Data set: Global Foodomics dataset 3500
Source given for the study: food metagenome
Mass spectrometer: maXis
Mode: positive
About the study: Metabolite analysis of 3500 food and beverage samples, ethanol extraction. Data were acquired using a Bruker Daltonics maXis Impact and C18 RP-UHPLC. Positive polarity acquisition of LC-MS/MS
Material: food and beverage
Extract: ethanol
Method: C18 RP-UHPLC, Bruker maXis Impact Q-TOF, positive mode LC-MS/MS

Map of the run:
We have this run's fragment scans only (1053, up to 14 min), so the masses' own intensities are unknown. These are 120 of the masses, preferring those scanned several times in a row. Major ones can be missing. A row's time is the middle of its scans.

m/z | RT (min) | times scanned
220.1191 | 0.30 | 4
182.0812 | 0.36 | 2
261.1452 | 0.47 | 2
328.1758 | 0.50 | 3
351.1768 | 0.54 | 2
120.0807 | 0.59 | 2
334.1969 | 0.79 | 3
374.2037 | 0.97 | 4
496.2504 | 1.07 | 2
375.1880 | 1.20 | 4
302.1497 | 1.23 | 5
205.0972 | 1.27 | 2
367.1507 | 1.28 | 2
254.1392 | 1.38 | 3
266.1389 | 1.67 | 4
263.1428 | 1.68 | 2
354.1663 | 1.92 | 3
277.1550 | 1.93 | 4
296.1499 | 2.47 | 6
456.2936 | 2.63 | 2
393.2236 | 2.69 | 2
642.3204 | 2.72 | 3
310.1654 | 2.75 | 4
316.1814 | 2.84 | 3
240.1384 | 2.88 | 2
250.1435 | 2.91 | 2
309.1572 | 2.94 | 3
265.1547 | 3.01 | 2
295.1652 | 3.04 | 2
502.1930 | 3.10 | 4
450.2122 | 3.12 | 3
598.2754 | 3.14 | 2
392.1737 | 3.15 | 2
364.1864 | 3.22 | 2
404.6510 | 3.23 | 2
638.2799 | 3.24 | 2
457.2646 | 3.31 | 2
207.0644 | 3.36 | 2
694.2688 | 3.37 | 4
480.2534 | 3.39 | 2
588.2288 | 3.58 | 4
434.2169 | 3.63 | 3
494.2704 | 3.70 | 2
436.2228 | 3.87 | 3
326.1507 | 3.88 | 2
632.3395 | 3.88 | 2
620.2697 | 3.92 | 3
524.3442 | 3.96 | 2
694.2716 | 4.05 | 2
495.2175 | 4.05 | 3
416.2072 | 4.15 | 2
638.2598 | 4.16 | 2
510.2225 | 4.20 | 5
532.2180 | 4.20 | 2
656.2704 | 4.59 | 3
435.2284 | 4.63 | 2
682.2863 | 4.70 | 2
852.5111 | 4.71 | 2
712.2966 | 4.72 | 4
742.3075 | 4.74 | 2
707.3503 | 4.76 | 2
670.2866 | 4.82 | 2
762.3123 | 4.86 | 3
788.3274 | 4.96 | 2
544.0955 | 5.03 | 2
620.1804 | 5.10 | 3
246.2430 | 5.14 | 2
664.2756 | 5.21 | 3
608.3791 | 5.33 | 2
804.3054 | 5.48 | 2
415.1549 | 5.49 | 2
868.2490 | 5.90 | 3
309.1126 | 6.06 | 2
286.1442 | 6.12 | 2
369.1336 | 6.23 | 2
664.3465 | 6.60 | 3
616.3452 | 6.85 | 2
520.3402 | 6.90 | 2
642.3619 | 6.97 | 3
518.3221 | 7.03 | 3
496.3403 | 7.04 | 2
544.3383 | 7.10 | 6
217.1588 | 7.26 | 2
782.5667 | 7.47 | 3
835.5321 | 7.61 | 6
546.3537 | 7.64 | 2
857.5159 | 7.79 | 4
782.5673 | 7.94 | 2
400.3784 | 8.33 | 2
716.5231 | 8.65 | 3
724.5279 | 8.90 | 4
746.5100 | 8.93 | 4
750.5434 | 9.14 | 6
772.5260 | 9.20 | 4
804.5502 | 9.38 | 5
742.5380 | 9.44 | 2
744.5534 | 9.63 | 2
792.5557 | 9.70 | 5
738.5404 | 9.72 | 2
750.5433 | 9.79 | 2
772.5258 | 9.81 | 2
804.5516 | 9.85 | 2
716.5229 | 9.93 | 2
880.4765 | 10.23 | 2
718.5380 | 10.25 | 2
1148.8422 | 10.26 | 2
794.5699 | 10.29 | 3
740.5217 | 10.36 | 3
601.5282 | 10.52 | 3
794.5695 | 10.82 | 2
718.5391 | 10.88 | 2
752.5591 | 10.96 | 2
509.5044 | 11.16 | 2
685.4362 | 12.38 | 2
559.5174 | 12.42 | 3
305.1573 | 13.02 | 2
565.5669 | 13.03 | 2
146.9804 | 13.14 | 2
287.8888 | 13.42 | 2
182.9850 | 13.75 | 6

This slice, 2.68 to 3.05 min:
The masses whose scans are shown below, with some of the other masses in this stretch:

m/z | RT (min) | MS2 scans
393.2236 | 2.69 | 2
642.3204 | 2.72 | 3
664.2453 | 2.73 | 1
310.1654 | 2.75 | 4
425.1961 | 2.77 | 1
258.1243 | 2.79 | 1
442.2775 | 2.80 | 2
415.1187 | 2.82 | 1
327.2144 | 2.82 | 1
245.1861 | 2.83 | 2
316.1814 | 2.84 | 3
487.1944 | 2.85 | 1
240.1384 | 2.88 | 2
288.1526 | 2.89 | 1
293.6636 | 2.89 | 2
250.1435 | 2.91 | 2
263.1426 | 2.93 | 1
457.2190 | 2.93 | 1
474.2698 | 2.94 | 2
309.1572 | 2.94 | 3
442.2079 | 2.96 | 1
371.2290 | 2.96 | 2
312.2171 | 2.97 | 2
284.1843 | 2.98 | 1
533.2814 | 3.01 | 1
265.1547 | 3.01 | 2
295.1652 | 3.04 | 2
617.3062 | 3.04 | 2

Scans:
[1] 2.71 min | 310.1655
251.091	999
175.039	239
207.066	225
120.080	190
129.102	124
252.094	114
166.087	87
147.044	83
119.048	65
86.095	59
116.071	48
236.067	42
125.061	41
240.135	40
Ion formula probably C16H24NO5+. The call may need more than this one scan. (p = 0.63).
Assigned peaks:
251.091 C13H15O5+ (loss of C3H9N)
166.087 C9H12NO2+ (loss of C7H12O3)
147.044 C9H7O2+ (loss of C7H17NO3)
120.080 C8H10N+ (loss of C8H14O5)
116.071 C5H10NO2+ (loss of C11H14O3)
86.095 C5H12N+

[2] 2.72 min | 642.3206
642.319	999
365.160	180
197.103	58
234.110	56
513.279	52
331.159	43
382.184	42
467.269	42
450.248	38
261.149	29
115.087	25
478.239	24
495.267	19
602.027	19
Mass differences fit C5H7NO3 to 513.279. By mass alone: 115.087 C5H11N2O+.

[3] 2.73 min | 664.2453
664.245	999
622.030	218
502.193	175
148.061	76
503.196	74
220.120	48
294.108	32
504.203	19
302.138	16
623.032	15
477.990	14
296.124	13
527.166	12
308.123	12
Mass differences fit C6H10O5 to 502.193. By mass alone: 148.061 C5H10NO4+.

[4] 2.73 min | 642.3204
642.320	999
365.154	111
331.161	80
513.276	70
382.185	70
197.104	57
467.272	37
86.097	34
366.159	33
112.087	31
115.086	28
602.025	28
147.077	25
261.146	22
Mass differences fit C5H7NO3 to 513.276. By mass alone: 112.087 C5H10N3+, 86.097 C5H12N+.

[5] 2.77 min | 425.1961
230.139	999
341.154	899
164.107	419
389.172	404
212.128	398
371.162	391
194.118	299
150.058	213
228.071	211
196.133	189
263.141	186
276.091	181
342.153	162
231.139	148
C17H33N2O8S+; most likely C17H32N2O8S as [M+H]+. No structure assigned. (p = 0.92). Class: Carboxylic acids and derivatives.
Structure candidates for C17H32N2O8S [M+H]+, most likely first:
0.09 CSCCC(NC(=O)C(CC(C)C)NCC(=O)C(O)C(O)C(O)CO)C(=O)O (in silico)
0.03 CCC(C)C(NCC(=O)C(O)C(O)C(O)CO)C(=O)NC(CCSC)C(=O)O (in silico)
0.88 not listed
Assigned peaks:
371.162 C17H27N2O5S+ (loss of 3 H2O)
341.154 C16H25N2O4S+
276.091 C11H18NO5S+ (loss of C6H15NO3)
231.139 C15H19O2+
230.139 C11H20NO4+ (loss of C6H13NO4S)
228.071 C6H14NO8+ (loss of C11H19NS)
212.128 C11H18NO3+
196.133 C11H18NO2+
194.118 C11H16NO2+
164.107 C10H14NO+
150.058 C5H12NO2S+

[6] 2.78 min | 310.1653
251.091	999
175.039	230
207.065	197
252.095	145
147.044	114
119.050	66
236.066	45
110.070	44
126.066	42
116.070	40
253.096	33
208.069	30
Ion formula probably C16H24NO5+. The call may need more than this one scan. (p = 0.64).
Assigned peaks:
251.091 C13H15O5+ (loss of C3H9N)
207.065 C11H11O4+ (loss of C5H13NO)
147.044 C9H7O2+ (loss of C7H17NO3)
119.050 C8H7O+ (loss of C8H17NO4)

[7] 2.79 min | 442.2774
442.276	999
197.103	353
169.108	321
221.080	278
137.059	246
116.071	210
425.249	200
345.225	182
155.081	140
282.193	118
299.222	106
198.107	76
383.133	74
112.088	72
C19H36N7O5+; most likely C19H35N7O5 as [M+H]+. No structure assigned. (p = 0.98). Class: Polypeptides.
Structure candidates for C19H35N7O5 [M+H]+, most likely first:
0.06 CCC(C)C(NC(=O)CNC(=O)C(N)CCCNC(=N)N)C(=O)N1CCCC1C(=O)O (in silico)
0.04 CC(C)CC(NC(=O)CNC(=O)C(N)CCCNC(=N)N)C(=O)N1CCCC1C(=O)O (in silico)
0.90 not listed
Assigned peaks:
442.276 C19H36N7O5+ (precursor)
345.225 C14H29N6O4+ (loss of C5H7NO)
282.193 C13H24N5O2+ (loss of C6H12N2O3)
221.080 C12H13O4+
197.103 C8H13N4O2+
169.108 C7H13N4O+
155.081 C7H11N2O2+
137.059 C8H9O2+
116.071 C5H10NO2+
112.088 C5H10N3+

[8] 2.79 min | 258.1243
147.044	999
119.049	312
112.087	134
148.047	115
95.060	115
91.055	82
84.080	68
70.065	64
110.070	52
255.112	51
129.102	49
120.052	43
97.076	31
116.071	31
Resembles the [M+H]+ spectrum of N-[2-(1H-imidazol-5-yl)ethyl]-3-phenylprop-2-enamide (O=C(C=Cc1ccccc1)NCCc1c[nH]cn1, m/z 242.1288); the precursor differs by +O. So [M+H]+ of C14H15N3O2. Treat the relationship as a lead only.
Assigned peaks:
147.044 C9H7O2+ (loss of C5H9N3)
119.049 C8H7O+ (loss of C6H9N3O)
112.087 C5H10N3+ (loss of C9H6O2)
95.060 C5H7N2+ (loss of C9H9NO2)

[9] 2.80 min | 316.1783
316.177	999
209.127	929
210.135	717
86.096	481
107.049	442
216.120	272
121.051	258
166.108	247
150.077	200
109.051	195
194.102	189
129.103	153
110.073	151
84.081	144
By mass alone: 150.077 C6H8N5+, 121.051 C5H5N4+, 109.051 C4H5N4+, 107.049 C7H7O+, 86.096 C5H12N+, 84.081 C5H10N+.

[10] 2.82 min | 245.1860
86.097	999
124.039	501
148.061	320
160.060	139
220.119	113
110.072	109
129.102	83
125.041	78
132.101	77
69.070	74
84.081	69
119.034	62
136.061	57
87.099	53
C12H25N2O3+; most likely C12H24N2O3 as [M+H]+. No structure assigned. (p = 0.96).
Structure candidates for C12H24N2O3 [M+H]+, most likely first:
0.06 Leucylleucine, CC(C)CC(N)C(=O)NC(CC(C)C)C(=O)O
0.03 H-Leu-Ile-OH, CCC(C)C(NC(=O)C(N)CC(C)C)C(=O)O
0.03 Isoleucylisoleucine, CCC(C)C(N)C(=O)NC(C(=O)O)C(C)CC
0.88 not listed
Assigned peaks:
132.101 C6H14NO2+ (loss of C6H11NO)
129.102 C6H13N2O+ (loss of C6H12O2)
124.039 C6H6NO2+
86.097 C5H12N+ (loss of C7H13NO3)
84.081 C5H10N+ (loss of C7H15NO3)
69.070 C5H9+ (loss of C7H16N2O3)

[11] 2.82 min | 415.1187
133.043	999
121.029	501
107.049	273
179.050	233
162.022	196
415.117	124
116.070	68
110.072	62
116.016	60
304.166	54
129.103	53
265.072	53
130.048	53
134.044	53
By mass alone: 107.049 C7H7O+.

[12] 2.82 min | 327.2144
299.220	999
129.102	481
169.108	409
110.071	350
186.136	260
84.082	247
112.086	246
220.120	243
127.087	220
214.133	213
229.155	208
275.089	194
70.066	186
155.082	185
Mass differences fit CO to 299.220. By mass alone: 169.108 C7H13N4O+, 129.102 C6H13N2O+, 127.087 C6H11N2O+, 112.086 C5H10N3+, 110.071 C5H8N3+, 70.066 C4H8N+. Ranked ion formulas (unconfirmed): C14H27N6O3+ 0.19.

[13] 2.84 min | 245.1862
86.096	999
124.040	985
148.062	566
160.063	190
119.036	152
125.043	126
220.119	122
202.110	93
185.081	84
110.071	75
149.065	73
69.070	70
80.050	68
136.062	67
C12H25N2O3+; most likely C12H24N2O3 as [M+H]+. No structure assigned. (p = 0.95).
Structure candidates for C12H24N2O3 [M+H]+, most likely first:
0.06 Leucylleucine, CC(C)CC(N)C(=O)NC(CC(C)C)C(=O)O
0.03 H-Leu-Ile-OH, CCC(C)C(NC(=O)C(N)CC(C)C)C(=O)O
0.03 Isoleucylisoleucine, CCC(C)C(N)C(=O)NC(C(=O)O)C(C)CC
0.88 not listed
Assigned peaks:
124.040 C6H6NO2+
86.096 C5H12N+ (loss of C7H13NO3)
80.050 C5H6N+
69.070 C5H9+ (loss of C7H16N2O3)

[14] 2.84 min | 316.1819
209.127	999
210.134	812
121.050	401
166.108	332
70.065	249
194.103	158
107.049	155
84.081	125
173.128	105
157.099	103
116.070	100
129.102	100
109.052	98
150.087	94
By mass alone: 129.102 C6H13N2O+, 107.049 C7H7O+, 84.081 C5H10N+, 70.065 C4H8N+.

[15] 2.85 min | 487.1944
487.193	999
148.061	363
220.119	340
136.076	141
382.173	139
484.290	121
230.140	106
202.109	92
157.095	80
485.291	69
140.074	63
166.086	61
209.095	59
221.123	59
By mass alone: 136.076 C8H10NO+.

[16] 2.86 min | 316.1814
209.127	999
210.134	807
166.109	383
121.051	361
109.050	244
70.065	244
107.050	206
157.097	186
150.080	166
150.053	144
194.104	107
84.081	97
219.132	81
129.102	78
By mass alone: 166.109 C7H12N5+, 157.097 C7H13N2O2+, 107.050 C7H7O+, 84.081 C5H10N+, 70.065 C4H8N+.

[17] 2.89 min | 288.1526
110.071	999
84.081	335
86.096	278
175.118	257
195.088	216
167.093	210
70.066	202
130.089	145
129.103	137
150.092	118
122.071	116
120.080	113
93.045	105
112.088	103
By mass alone: 167.093 C7H11N4O+, 122.071 C6H8N3+, 110.071 C5H8N3+, 86.096 C5H12N+, 84.081 C5H10N+.

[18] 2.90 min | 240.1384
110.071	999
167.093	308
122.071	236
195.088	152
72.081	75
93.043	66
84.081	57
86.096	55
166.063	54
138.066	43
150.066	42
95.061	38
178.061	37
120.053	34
By mass alone: 86.096 C5H12N+, 72.081 C4H10N+.

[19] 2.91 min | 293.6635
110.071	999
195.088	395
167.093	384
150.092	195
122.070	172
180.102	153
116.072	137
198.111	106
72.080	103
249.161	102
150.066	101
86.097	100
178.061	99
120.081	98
By mass alone: 86.097 C5H12N+, 72.080 C4H10N+.

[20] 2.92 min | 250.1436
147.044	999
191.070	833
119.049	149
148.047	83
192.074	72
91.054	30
Tentatively 4-Coumaroylcholine, C[N+](C)(C)CCOC(=O)C=Cc1ccc(O)cc1 (C14H20NO3, [M]+). (p = 0.61). Class: Cinnamic acids and derivatives.
Structure candidates for C14H20NO3 [M]+, most likely first:
0.61 4-Coumaroylcholine, C[N+](C)(C)CCOC(=O)C=Cc1ccc(O)cc1
0.39 not listed
Assigned peaks:
191.070 C11H11O3+ (loss of C3H9N)
147.044 C9H7O2+ (loss of C5H13NO)
119.049 C8H7O+ (loss of C6H13NO2)

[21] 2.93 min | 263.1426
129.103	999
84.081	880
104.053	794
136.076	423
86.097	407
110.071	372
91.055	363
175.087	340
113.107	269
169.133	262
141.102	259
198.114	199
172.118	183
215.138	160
[M+H]+ of C11H22N2O3S; a weak lead is Leu-met, CSCCC(NC(=O)C(N)CC(C)C)C(=O)O or something close to it. (p = 0.53).
Assigned peaks:
169.133 C9H17N2O+ (loss of C2H6O2S)
141.102 C7H13N2O+ (loss of C4H10O2S)
136.076 C8H10NO+
129.103 C6H13N2O+ (loss of C5H10O2S)
113.107 C6H13N2+ (loss of C5H10O3S)
104.053 C4H10NS+ (loss of C7H13NO3)
91.055 C7H7+
86.097 C5H12N+ (loss of C6H11NO3S)
84.081 C5H10N+ (loss of C6H13NO3S)

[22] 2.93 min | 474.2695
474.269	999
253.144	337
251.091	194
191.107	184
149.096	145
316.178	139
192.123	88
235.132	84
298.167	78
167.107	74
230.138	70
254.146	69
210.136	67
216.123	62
Ion formula probably C23H40NO9+. The call may need more than this one scan. (p = 0.55).
Assigned peaks:
474.269 C23H40NO9+ (precursor)
253.144 C14H21O4+
251.091 C13H15O5+
235.132 C14H19O3+
230.138 C11H20NO4+
216.123 C10H18NO4+
192.123 C8H18NO4+
191.107 C12H15O2+
167.107 C10H15O2+
149.096 C10H13O+

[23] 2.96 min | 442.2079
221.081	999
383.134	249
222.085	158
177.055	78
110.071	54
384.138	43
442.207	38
C21H32NO9+; most likely C21H32NO9 as [M]+. No structure assigned. (p = 0.91).
Structure candidates for C21H32NO9 [M]+, most likely first:
0.19 COc1cc(C=CC(=O)OCC[N+](C)(C)C)ccc1OC1OC(CO)C(O)C(O)C1O (in silico)
0.81 not listed
Assigned peaks:
442.207 C21H32NO9+ (precursor)
383.134 C18H23O9+ (loss of C3H9N)
221.081 C12H13O4+
177.055 C10H9O3+

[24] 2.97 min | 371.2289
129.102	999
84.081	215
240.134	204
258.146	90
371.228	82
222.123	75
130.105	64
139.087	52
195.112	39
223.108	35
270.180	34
The ion is C17H31N4O5+. (p = 1.00).
Structure candidates, most likely first:
0.06 Glu-Lys-Leu, CC(C)CC(NC(=O)C(CCCCN)NC(=O)C(N)CCC(=O)O)C(=O)O as [M+H-H2O]+
0.04 CC(C)CC(NC(=O)C(CCCCN)NC(=O)C1CCC(=O)N1)C(=O)O as [M+H]+ (in silico)
0.04 Glu-Lys-Ile, CCC(C)C(NC(=O)C(CCCCN)NC(=O)C(N)CCC(=O)O)C(=O)O as [M+H-H2O]+
0.86 not listed
Assigned peaks:
371.228 C17H31N4O5+ (precursor)
240.134 C11H18N3O3+ (loss of C6H13NO2)
222.123 C11H16N3O2+ (loss of C6H15NO3)
139.087 C7H11N2O+
129.102 C6H13N2O+
84.081 C5H10N+

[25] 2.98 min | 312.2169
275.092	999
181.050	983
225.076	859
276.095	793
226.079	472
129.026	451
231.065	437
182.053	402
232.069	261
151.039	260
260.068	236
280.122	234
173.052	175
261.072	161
Unknown.

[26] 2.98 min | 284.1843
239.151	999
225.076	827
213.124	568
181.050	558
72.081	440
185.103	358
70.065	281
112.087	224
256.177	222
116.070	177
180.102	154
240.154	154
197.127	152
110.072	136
By mass alone: 116.070 C5H10NO2+, 112.087 C5H10N3+, 72.081 C4H10N+, 70.065 C4H8N+.

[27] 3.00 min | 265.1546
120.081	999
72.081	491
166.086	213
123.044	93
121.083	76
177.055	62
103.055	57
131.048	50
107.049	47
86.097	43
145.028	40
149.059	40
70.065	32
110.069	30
C14H21N2O3+; most likely C14H20N2O3 as [M+H]+. No structure assigned. (p = 0.97).
Structure candidates for C14H20N2O3 [M+H]+, most likely first:
0.10 Valylphenylalanine, CC(C)C(N)C(=O)NC(Cc1ccccc1)C(=O)O
0.90 not listed
Assigned peaks:
177.055 C10H9O3+ (loss of C4H12N2)
166.086 C9H12NO2+ (loss of C5H9NO)
145.028 C9H5O2+
123.044 C7H7O2+ (loss of C7H14N2O)
120.081 C8H10N+ (loss of C6H11NO3)
107.049 C7H7O+ (loss of C7H14N2O2)
86.097 C5H12N+ (loss of C9H9NO3)
72.081 C4H10N+ (loss of C10H11NO3)

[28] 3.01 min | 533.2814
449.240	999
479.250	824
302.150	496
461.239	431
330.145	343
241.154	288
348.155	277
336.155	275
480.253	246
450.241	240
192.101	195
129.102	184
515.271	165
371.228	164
Mass differences fit H2O to 515.271, 3 H2O to 479.250, C6H10O5 to 371.228. By mass alone: 129.102 C6H13N2O+.

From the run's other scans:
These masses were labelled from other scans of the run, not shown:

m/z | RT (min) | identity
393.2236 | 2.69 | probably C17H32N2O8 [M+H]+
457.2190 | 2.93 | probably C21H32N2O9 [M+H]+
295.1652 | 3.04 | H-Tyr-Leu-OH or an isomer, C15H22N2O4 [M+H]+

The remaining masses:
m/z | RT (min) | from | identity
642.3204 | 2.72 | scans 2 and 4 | unassigned
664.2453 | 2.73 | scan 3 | unassigned
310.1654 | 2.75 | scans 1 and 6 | tentatively C16H24NO5+
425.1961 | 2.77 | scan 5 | probably C17H32N2O8S [M+H]+
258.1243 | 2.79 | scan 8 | probably C14H15N3O2 [M+H]+
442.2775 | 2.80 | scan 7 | probably C19H35N7O5 [M+H]+
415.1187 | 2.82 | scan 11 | unassigned
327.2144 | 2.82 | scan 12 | unassigned
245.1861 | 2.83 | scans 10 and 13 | probably C12H24N2O3 [M+H]+
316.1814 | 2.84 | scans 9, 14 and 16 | unassigned
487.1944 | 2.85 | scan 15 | unassigned
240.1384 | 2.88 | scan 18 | unassigned
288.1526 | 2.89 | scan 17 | unassigned
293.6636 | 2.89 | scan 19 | unassigned
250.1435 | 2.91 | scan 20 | tentatively 4-Coumaroylcholine, C14H20NO3 [M]+
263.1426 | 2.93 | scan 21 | tentatively Leu-met or an isomer, C11H22N2O3S [M+H]+
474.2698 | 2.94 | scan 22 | tentatively C23H40NO9+
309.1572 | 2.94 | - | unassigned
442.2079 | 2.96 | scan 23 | probably C21H32NO9 [M]+
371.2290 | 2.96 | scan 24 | C17H31N4O5+
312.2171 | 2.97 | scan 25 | unassigned
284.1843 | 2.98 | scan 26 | unassigned
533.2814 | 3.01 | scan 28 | unassigned
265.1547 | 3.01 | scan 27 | probably C14H20N2O3 [M+H]+
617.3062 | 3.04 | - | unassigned